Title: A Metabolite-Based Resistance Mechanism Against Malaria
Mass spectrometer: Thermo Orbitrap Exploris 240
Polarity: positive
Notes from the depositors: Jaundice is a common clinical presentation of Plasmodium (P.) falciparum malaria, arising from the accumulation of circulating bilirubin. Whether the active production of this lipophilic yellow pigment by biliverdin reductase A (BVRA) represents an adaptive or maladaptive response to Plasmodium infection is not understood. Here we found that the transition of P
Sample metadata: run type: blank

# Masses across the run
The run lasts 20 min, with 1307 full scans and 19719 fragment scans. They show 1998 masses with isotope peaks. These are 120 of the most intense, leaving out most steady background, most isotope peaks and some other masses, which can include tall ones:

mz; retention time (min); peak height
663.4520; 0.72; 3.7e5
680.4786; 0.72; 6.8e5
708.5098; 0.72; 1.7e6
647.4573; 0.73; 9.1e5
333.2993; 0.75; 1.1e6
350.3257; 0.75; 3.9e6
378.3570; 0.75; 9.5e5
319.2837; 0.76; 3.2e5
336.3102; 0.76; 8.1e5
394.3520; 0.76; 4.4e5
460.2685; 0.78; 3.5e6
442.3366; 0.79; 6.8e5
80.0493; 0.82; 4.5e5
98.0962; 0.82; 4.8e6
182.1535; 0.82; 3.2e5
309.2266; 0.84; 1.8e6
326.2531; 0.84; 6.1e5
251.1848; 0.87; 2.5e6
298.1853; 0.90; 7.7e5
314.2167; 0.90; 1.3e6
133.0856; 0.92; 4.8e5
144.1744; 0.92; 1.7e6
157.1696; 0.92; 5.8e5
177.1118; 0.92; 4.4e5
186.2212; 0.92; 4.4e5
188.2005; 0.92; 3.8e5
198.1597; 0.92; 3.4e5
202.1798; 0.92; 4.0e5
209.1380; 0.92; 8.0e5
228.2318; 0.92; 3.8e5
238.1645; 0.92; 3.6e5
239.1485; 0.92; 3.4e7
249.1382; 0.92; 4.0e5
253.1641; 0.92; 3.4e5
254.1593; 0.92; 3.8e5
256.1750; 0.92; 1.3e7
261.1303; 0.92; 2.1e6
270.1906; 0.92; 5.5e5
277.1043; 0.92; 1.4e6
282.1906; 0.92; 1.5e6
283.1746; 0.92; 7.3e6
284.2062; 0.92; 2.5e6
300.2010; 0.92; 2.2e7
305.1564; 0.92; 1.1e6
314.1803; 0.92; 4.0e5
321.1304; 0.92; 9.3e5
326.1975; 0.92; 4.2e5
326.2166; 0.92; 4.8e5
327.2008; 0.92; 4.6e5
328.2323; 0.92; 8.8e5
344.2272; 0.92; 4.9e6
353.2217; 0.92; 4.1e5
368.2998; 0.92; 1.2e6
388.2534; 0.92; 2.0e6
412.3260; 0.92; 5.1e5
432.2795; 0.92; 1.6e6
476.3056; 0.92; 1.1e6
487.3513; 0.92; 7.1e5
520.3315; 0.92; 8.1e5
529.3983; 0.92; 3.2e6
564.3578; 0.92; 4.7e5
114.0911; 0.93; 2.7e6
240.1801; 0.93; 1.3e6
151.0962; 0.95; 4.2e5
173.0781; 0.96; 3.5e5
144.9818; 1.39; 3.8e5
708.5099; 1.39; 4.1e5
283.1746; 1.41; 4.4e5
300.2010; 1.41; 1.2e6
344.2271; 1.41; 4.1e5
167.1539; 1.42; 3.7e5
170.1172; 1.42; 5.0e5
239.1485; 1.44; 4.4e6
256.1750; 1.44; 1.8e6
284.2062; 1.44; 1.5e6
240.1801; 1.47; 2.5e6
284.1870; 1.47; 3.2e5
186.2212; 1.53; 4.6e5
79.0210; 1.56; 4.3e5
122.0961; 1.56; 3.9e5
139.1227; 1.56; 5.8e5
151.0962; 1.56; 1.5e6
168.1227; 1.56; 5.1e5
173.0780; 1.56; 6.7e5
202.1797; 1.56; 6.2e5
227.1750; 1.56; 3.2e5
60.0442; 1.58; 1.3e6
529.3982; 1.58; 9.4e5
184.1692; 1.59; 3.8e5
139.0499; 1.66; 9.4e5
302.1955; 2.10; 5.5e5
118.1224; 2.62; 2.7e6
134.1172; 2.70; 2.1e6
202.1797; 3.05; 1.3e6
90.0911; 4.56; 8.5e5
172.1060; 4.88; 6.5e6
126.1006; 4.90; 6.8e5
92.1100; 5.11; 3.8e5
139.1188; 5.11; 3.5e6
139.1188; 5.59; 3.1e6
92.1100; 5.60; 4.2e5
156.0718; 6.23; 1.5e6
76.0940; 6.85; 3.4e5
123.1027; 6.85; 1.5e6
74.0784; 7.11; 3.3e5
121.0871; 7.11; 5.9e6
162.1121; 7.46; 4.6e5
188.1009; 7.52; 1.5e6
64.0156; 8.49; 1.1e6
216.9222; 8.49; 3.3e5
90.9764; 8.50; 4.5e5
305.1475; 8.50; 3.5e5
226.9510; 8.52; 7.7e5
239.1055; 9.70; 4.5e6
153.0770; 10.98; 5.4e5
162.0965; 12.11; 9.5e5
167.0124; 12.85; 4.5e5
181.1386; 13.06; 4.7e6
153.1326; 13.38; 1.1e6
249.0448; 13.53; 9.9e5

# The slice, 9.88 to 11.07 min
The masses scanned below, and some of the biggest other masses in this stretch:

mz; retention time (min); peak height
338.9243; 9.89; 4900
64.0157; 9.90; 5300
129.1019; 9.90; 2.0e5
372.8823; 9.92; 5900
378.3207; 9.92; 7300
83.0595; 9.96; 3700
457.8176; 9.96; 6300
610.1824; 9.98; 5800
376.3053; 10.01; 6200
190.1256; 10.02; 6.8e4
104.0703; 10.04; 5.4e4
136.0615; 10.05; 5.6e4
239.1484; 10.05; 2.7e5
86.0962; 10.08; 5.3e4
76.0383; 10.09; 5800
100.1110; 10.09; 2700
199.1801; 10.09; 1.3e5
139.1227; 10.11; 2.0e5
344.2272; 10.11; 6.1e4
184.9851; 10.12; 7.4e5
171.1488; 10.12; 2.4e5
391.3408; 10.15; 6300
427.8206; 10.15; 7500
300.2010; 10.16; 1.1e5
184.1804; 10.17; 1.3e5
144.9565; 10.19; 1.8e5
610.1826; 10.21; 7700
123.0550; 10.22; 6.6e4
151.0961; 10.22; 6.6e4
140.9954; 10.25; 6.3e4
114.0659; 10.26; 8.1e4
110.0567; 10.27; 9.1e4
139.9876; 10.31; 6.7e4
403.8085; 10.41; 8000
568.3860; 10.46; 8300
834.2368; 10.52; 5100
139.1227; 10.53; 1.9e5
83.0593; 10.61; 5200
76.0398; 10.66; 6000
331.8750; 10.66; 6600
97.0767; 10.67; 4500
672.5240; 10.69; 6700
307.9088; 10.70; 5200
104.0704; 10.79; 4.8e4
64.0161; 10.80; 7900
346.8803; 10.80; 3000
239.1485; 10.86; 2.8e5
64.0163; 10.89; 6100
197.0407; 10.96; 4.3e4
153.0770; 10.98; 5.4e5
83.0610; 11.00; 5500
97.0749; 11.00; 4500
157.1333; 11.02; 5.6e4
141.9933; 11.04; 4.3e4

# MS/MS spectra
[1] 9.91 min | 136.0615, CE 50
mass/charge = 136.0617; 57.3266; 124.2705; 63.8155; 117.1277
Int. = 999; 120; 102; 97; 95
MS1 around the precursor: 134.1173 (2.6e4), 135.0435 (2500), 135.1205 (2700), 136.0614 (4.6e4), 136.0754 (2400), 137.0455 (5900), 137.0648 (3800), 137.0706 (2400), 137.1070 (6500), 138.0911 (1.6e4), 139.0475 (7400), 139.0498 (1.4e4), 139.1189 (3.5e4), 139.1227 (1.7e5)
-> Composition C5H6N5+; not identified further. A better scan would help confirm this.

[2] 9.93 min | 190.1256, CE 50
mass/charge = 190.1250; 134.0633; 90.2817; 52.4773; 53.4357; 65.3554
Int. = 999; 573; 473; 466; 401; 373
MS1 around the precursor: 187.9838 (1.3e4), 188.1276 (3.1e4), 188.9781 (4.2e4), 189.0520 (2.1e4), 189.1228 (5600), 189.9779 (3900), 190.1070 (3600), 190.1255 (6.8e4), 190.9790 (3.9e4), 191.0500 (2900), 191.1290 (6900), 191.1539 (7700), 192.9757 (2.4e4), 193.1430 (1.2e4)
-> Composition C9H20NOS+; not identified further. A better scan would help confirm this. Some main peaks are unassigned, so the spectrum may be mixed.

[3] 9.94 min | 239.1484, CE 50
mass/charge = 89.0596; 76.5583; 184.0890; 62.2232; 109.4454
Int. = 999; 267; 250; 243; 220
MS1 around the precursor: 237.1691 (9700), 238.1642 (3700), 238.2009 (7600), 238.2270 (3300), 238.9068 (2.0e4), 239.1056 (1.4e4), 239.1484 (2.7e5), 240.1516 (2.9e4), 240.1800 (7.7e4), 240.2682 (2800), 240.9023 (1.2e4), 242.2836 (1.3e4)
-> Composition C10H23O6+; not identified further. A better scan would help confirm this.
Candidates for C10H22O6 [M+H]+, with the chance of each: pentaethylene glycol, OCCOCCOCCOCCOCCO 0.26; none of these 0.74
Fragment ions: 89.0596 C4H9O2+

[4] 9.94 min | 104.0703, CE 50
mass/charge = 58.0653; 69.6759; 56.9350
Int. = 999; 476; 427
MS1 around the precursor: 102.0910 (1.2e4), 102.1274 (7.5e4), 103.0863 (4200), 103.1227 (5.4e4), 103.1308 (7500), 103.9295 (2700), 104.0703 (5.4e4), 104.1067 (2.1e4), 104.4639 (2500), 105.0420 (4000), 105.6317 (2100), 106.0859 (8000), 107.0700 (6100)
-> Composition C4H10NO2+; not identified further.
Fragment ions: 58.0653 C3H8N+ (CH2O2 lost)

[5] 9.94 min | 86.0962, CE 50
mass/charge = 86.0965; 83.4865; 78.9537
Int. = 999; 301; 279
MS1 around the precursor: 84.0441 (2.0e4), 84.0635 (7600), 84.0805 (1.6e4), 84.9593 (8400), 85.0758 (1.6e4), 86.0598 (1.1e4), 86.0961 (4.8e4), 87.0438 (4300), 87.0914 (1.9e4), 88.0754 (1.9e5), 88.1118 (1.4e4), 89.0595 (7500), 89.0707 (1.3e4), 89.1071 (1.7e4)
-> Composition C5H12N+; not identified further. A better scan would help confirm this.

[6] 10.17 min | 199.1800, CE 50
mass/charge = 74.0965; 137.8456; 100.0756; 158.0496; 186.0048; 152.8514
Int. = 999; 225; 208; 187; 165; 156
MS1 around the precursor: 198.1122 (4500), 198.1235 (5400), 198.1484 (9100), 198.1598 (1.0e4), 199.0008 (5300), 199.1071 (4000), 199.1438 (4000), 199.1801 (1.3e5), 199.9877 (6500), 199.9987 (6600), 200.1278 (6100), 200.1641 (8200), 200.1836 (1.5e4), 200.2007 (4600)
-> Best ion formula, uncertain: C11H23N2O+.
Candidates for C11H22N2O [M+H]+, with the chance of each: 3-cyclohexyl-1,1-diethylurea, CCN(CC)C(=O)NC1CCCCC1 0.22; none of these 0.78
Fragment ions: 74.0965 C4H12N+; 100.0756 C5H10NO+ (C6H13N lost)

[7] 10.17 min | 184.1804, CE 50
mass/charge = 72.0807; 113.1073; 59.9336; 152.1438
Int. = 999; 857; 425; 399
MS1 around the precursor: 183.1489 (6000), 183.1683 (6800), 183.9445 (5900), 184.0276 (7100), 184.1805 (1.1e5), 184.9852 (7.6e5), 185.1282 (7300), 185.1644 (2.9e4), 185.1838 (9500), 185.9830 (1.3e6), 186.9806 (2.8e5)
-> Likely formula C10H21N3 ([M+H]+, ion C10H22N3+).
Fragment ions: 72.0807 C4H10N+; 113.1073 C6H13N2+ (C4H9N lost)

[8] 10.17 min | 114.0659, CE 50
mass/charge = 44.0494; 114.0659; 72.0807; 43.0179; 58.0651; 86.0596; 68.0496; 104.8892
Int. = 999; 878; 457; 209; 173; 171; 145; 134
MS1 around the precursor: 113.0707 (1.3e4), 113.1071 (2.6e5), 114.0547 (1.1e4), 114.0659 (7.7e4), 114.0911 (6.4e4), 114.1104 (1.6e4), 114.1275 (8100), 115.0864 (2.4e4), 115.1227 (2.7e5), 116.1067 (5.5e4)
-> No confident formula. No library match. The spectrum may be mixed.

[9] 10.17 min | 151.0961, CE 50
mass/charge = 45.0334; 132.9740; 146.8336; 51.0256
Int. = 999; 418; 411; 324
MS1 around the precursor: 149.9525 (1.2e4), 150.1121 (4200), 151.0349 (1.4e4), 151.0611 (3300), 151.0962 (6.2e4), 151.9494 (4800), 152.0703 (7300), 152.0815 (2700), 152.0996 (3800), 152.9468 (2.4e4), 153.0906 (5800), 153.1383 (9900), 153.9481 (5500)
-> Composition C6H15O4+; not identified further. Some main peaks are unassigned, so the spectrum may be mixed.

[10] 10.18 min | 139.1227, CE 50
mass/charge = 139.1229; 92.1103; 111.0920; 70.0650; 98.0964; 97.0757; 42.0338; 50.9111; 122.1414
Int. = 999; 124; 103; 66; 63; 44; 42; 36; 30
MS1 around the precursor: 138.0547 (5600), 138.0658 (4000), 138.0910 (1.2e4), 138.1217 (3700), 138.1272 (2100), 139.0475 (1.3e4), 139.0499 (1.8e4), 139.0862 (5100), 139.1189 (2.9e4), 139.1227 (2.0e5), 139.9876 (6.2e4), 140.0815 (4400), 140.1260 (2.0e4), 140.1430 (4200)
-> Composition C8H15N2+; not identified further.
Fragment ions: 42.0338 C2H4N+ (C6H11N lost); 70.0650 C4H8N+ (C4H7N lost); 97.0757 C5H9N2+ (C3H6 lost); 98.0964 C6H12N+ (C2H3N lost); 111.0920 C6H11N2+ (C2H4 lost); 139.1229 precursor

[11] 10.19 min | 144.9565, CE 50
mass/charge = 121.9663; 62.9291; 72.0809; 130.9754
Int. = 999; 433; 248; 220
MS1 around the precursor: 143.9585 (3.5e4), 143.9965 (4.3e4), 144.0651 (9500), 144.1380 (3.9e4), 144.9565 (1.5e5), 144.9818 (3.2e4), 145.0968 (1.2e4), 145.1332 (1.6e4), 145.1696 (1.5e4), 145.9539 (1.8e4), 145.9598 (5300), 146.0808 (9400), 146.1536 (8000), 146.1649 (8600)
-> Reads as inorganic or metal-containing ion.

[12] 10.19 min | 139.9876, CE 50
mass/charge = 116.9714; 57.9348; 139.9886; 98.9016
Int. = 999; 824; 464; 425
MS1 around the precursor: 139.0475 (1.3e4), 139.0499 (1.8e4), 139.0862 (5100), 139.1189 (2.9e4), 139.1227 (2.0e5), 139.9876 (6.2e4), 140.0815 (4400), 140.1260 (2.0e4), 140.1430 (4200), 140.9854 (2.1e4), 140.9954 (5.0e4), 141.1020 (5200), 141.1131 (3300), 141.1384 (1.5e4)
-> Reads as inorganic or metal-containing ion. A better scan would help confirm this.

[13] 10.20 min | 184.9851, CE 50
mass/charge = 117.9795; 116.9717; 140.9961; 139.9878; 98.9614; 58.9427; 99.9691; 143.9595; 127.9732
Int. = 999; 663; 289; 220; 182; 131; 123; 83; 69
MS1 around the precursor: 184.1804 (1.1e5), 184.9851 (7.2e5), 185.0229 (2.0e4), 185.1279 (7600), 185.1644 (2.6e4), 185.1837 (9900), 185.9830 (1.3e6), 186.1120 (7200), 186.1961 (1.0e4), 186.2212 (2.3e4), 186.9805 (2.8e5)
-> Reads as inorganic or metal-containing ion.

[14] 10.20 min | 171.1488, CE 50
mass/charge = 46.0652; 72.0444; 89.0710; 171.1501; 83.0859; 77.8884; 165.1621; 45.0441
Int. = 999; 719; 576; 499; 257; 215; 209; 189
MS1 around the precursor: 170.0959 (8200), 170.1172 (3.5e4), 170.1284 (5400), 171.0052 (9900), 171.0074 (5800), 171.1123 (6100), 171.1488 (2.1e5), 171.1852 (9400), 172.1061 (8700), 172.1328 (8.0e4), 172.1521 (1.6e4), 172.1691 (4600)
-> [M+H]+ of C9H18N2O, probably 3-Cyclohexyl-1,1-dimethylurea, CN(C)C(=O)NC1CCCCC1. Class: Organic carbonic acids and derivatives.
Candidates for C9H18N2O [M+H]+, with the chance of each: 3-Cyclohexyl-1,1-dimethylurea, CN(C)C(=O)NC1CCCCC1 0.89; none of these 0.11
Fragment ions: 46.0652 C2H8N+; 72.0444 C3H6NO+ (C6H13N lost); 83.0859 C6H11+ from *C1CCCCC1; 89.0710 C3H9N2O+ (C6H10 lost); 171.1501 precursor

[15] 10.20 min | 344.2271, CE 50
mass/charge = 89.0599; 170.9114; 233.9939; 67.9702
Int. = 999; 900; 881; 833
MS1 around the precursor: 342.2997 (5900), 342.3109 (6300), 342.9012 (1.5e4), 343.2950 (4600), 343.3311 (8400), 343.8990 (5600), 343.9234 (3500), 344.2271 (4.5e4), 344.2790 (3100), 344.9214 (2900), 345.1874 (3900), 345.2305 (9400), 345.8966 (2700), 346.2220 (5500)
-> Tentatively heptaethylene glycol, OCCOCCOCCOCCOCCOCCOCCO or a related isomer (C14H30O8, [M+NH4]+). Some main peaks are unassigned, so the spectrum may be mixed.

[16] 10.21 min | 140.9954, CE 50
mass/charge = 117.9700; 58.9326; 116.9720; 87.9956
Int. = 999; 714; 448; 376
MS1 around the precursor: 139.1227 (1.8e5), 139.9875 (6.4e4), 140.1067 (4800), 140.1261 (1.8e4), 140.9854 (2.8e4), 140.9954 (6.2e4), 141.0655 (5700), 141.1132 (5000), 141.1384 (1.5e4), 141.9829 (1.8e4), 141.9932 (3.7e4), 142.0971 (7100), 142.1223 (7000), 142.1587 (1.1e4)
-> Reads as inorganic or metal-containing ion. A better scan would help confirm this.

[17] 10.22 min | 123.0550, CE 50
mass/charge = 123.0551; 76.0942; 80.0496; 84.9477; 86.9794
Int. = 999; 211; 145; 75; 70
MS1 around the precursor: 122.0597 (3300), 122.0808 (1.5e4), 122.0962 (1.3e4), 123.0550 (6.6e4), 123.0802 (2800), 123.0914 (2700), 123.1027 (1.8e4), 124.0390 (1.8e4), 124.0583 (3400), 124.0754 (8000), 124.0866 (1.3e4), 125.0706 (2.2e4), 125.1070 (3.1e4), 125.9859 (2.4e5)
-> Composition C6H7N2O+; not identified further. A better scan would help confirm this.

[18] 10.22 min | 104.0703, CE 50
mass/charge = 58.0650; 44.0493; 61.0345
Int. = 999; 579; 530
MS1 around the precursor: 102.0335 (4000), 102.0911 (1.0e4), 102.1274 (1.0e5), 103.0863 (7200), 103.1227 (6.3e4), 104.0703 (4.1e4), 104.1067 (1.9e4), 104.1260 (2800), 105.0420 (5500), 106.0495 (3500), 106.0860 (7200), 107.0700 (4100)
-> Likely formula C4H9NO2 ([M+H]+, ion C4H10NO2+).
Candidates for C4H9NO2 [M+H]+, with the chance of each: N-Ethylglycine, CCNCC(=O)O 0.25; Dimethylglycine, CN(C)CC(=O)O 0.06; 2-aminobutyric acid, CCC(N)C(=O)O 0.03; Methyl L-alaninate, COC(=O)C(C)N 0.03; none of these 0.63
Fragment ions: 44.0493 C2H6N+ (C2H4O2 lost); 58.0650 C3H8N+ (CH2O2 lost)

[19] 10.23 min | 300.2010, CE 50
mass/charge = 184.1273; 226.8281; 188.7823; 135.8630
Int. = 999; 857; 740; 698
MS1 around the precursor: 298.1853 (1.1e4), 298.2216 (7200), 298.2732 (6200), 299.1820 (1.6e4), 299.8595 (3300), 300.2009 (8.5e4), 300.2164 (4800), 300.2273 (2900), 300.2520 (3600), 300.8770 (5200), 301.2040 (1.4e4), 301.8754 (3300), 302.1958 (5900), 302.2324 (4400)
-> Best ion formula, uncertain: C12H30NO7+. This ion alone may not settle the call. Some main peaks are unassigned, so the spectrum may be mixed.

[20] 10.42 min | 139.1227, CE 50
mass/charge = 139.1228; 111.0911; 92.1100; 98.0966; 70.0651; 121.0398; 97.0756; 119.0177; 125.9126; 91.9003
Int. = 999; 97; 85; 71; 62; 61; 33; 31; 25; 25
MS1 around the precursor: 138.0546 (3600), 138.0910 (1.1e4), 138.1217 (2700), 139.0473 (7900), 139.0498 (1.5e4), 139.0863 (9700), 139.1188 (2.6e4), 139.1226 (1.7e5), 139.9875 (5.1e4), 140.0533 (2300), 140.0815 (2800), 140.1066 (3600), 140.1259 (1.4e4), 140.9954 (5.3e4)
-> Composition C8H15N2+; not identified further.
Fragment ions: 70.0651 C4H8N+ (C4H7N lost); 97.0756 C5H9N2+ (C3H6 lost); 98.0966 C6H12N+ (C2H3N lost); 111.0911 C6H11N2+ (C2H4 lost); 139.1228 precursor

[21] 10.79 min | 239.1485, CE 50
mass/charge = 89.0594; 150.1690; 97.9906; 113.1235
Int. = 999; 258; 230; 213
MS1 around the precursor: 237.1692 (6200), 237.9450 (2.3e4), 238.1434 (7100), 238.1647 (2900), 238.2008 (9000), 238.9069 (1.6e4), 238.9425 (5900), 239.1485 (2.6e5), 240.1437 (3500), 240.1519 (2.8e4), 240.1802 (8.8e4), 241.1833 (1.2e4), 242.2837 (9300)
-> Composition C10H23O6+; not identified further.
Candidates for C10H22O6 [M+H]+, with the chance of each: pentaethylene glycol, OCCOCCOCCOCCOCCO 0.30; none of these 0.70
Fragment ions: 89.0594 C4H9O2+

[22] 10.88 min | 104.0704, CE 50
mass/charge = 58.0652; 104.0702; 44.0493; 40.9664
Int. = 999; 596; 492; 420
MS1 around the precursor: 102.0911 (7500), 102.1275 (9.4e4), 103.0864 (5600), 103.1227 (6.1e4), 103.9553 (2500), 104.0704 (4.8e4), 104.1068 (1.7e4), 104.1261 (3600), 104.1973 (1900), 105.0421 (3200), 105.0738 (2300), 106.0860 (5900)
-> Composition C4H10NO2+; not identified further.
Candidates for C4H9NO2 [M+H]+, with the chance of each: Dimethylglycine, CN(C)CC(=O)O 0.26; N-Ethylglycine, CCNCC(=O)O 0.05; 3-amino-1-hydroxybutan-2-one, CC(N)C(=O)CO 0.04; none of these 0.65
Fragment ions: 44.0493 C2H6N+ (C2H4O2 lost); 58.0652 C3H8N+ (CH2O2 lost); 104.0702 precursor

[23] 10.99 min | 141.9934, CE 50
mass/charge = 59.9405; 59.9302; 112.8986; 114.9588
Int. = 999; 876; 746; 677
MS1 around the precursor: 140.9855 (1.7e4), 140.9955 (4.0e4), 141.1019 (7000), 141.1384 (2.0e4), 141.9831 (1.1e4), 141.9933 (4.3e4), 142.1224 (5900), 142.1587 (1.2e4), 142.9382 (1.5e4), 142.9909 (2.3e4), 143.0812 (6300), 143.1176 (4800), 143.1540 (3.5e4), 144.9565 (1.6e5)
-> Reads as inorganic or metal-containing ion.

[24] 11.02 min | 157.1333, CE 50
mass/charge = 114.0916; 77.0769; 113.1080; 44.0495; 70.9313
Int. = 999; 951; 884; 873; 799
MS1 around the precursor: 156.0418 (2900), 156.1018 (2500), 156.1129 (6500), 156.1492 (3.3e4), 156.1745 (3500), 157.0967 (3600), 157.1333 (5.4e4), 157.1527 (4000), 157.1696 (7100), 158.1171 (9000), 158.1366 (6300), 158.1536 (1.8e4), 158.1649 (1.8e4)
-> Composition C8H17N2O+; not identified further.
Fragment ions: 44.0495 C2H6N+; 113.1080 C6H13N2+ (C2H4O lost); 114.0916 C6H12NO+ (C2H5N lost)

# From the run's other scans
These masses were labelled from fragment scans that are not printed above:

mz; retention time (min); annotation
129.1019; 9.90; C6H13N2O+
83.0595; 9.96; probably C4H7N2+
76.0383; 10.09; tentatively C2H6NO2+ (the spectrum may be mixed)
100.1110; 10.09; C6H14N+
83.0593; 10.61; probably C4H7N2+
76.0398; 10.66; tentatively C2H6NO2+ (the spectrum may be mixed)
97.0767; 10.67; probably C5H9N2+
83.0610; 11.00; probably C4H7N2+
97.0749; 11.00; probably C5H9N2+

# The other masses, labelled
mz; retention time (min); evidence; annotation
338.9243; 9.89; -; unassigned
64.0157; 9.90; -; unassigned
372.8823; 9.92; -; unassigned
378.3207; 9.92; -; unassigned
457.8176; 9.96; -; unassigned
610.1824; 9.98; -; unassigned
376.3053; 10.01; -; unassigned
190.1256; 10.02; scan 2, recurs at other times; probably C9H20NOS+ (the spectrum may be mixed) (perhaps background, or a peak's tail)
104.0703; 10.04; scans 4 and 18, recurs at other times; probably C4H9NO2 [M+H]+ (perhaps background, or a peak's tail)
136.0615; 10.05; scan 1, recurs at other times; probably C5H6N5+ (perhaps background, or a peak's tail)
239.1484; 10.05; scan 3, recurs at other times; probably C10H23O6+ (perhaps background, or a peak's tail)
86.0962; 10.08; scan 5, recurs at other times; probably C5H12N+ (perhaps background, or a peak's tail)
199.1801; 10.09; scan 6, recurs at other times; tentatively C11H23N2O+ (perhaps background, or a peak's tail)
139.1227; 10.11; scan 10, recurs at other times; C8H15N2+ (perhaps background, or a peak's tail)
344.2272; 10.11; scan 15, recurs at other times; tentatively heptaethylene glycol or an isomer, C14H30O8 [M+NH4]+ (the spectrum may be mixed), usually a lab contaminant (perhaps background, or a peak's tail)
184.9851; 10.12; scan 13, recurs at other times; probably an inorganic or metal-containing ion (perhaps background, or a peak's tail)
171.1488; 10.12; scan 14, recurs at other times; likely 3-Cyclohexyl-1,1-dimethylurea, C9H18N2O [M+H]+ (perhaps background, or a peak's tail)
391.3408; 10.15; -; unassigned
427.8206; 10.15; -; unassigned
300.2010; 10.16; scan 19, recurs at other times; tentatively C12H30NO7+ (the spectrum may be mixed) (perhaps background, or a peak's tail)
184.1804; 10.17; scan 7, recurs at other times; probably C10H21N3 [M+H]+ (perhaps background, or a peak's tail)
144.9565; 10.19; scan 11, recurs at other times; probably an inorganic or metal-containing ion (perhaps background, or a peak's tail)
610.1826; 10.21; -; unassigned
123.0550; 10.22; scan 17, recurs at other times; probably C6H7N2O+ (perhaps background, or a peak's tail)
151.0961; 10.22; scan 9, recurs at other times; probably C6H15O4+ (the spectrum may be mixed) (perhaps background, or a peak's tail)
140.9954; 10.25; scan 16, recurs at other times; probably an inorganic or metal-containing ion (perhaps background, or a peak's tail)
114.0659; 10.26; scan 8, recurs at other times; unassigned (perhaps background, or a peak's tail)
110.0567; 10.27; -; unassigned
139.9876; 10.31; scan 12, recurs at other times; probably an inorganic or metal-containing ion (perhaps background, or a peak's tail)
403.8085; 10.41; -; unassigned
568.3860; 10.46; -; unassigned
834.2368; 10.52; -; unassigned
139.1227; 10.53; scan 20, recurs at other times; C8H15N2+ (perhaps background, or a peak's tail)
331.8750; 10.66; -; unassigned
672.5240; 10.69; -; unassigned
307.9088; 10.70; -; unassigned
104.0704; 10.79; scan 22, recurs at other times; C4H10NO2+ (perhaps background, or a peak's tail)
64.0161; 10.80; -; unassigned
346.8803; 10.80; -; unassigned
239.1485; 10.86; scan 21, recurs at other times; C10H23O6+ (perhaps background, or a peak's tail)
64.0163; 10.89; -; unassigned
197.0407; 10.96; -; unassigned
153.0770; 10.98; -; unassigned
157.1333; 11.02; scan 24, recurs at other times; C8H17N2O+ (perhaps background, or a peak's tail)
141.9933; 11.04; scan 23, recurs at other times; probably an inorganic or metal-containing ion (perhaps background, or a peak's tail)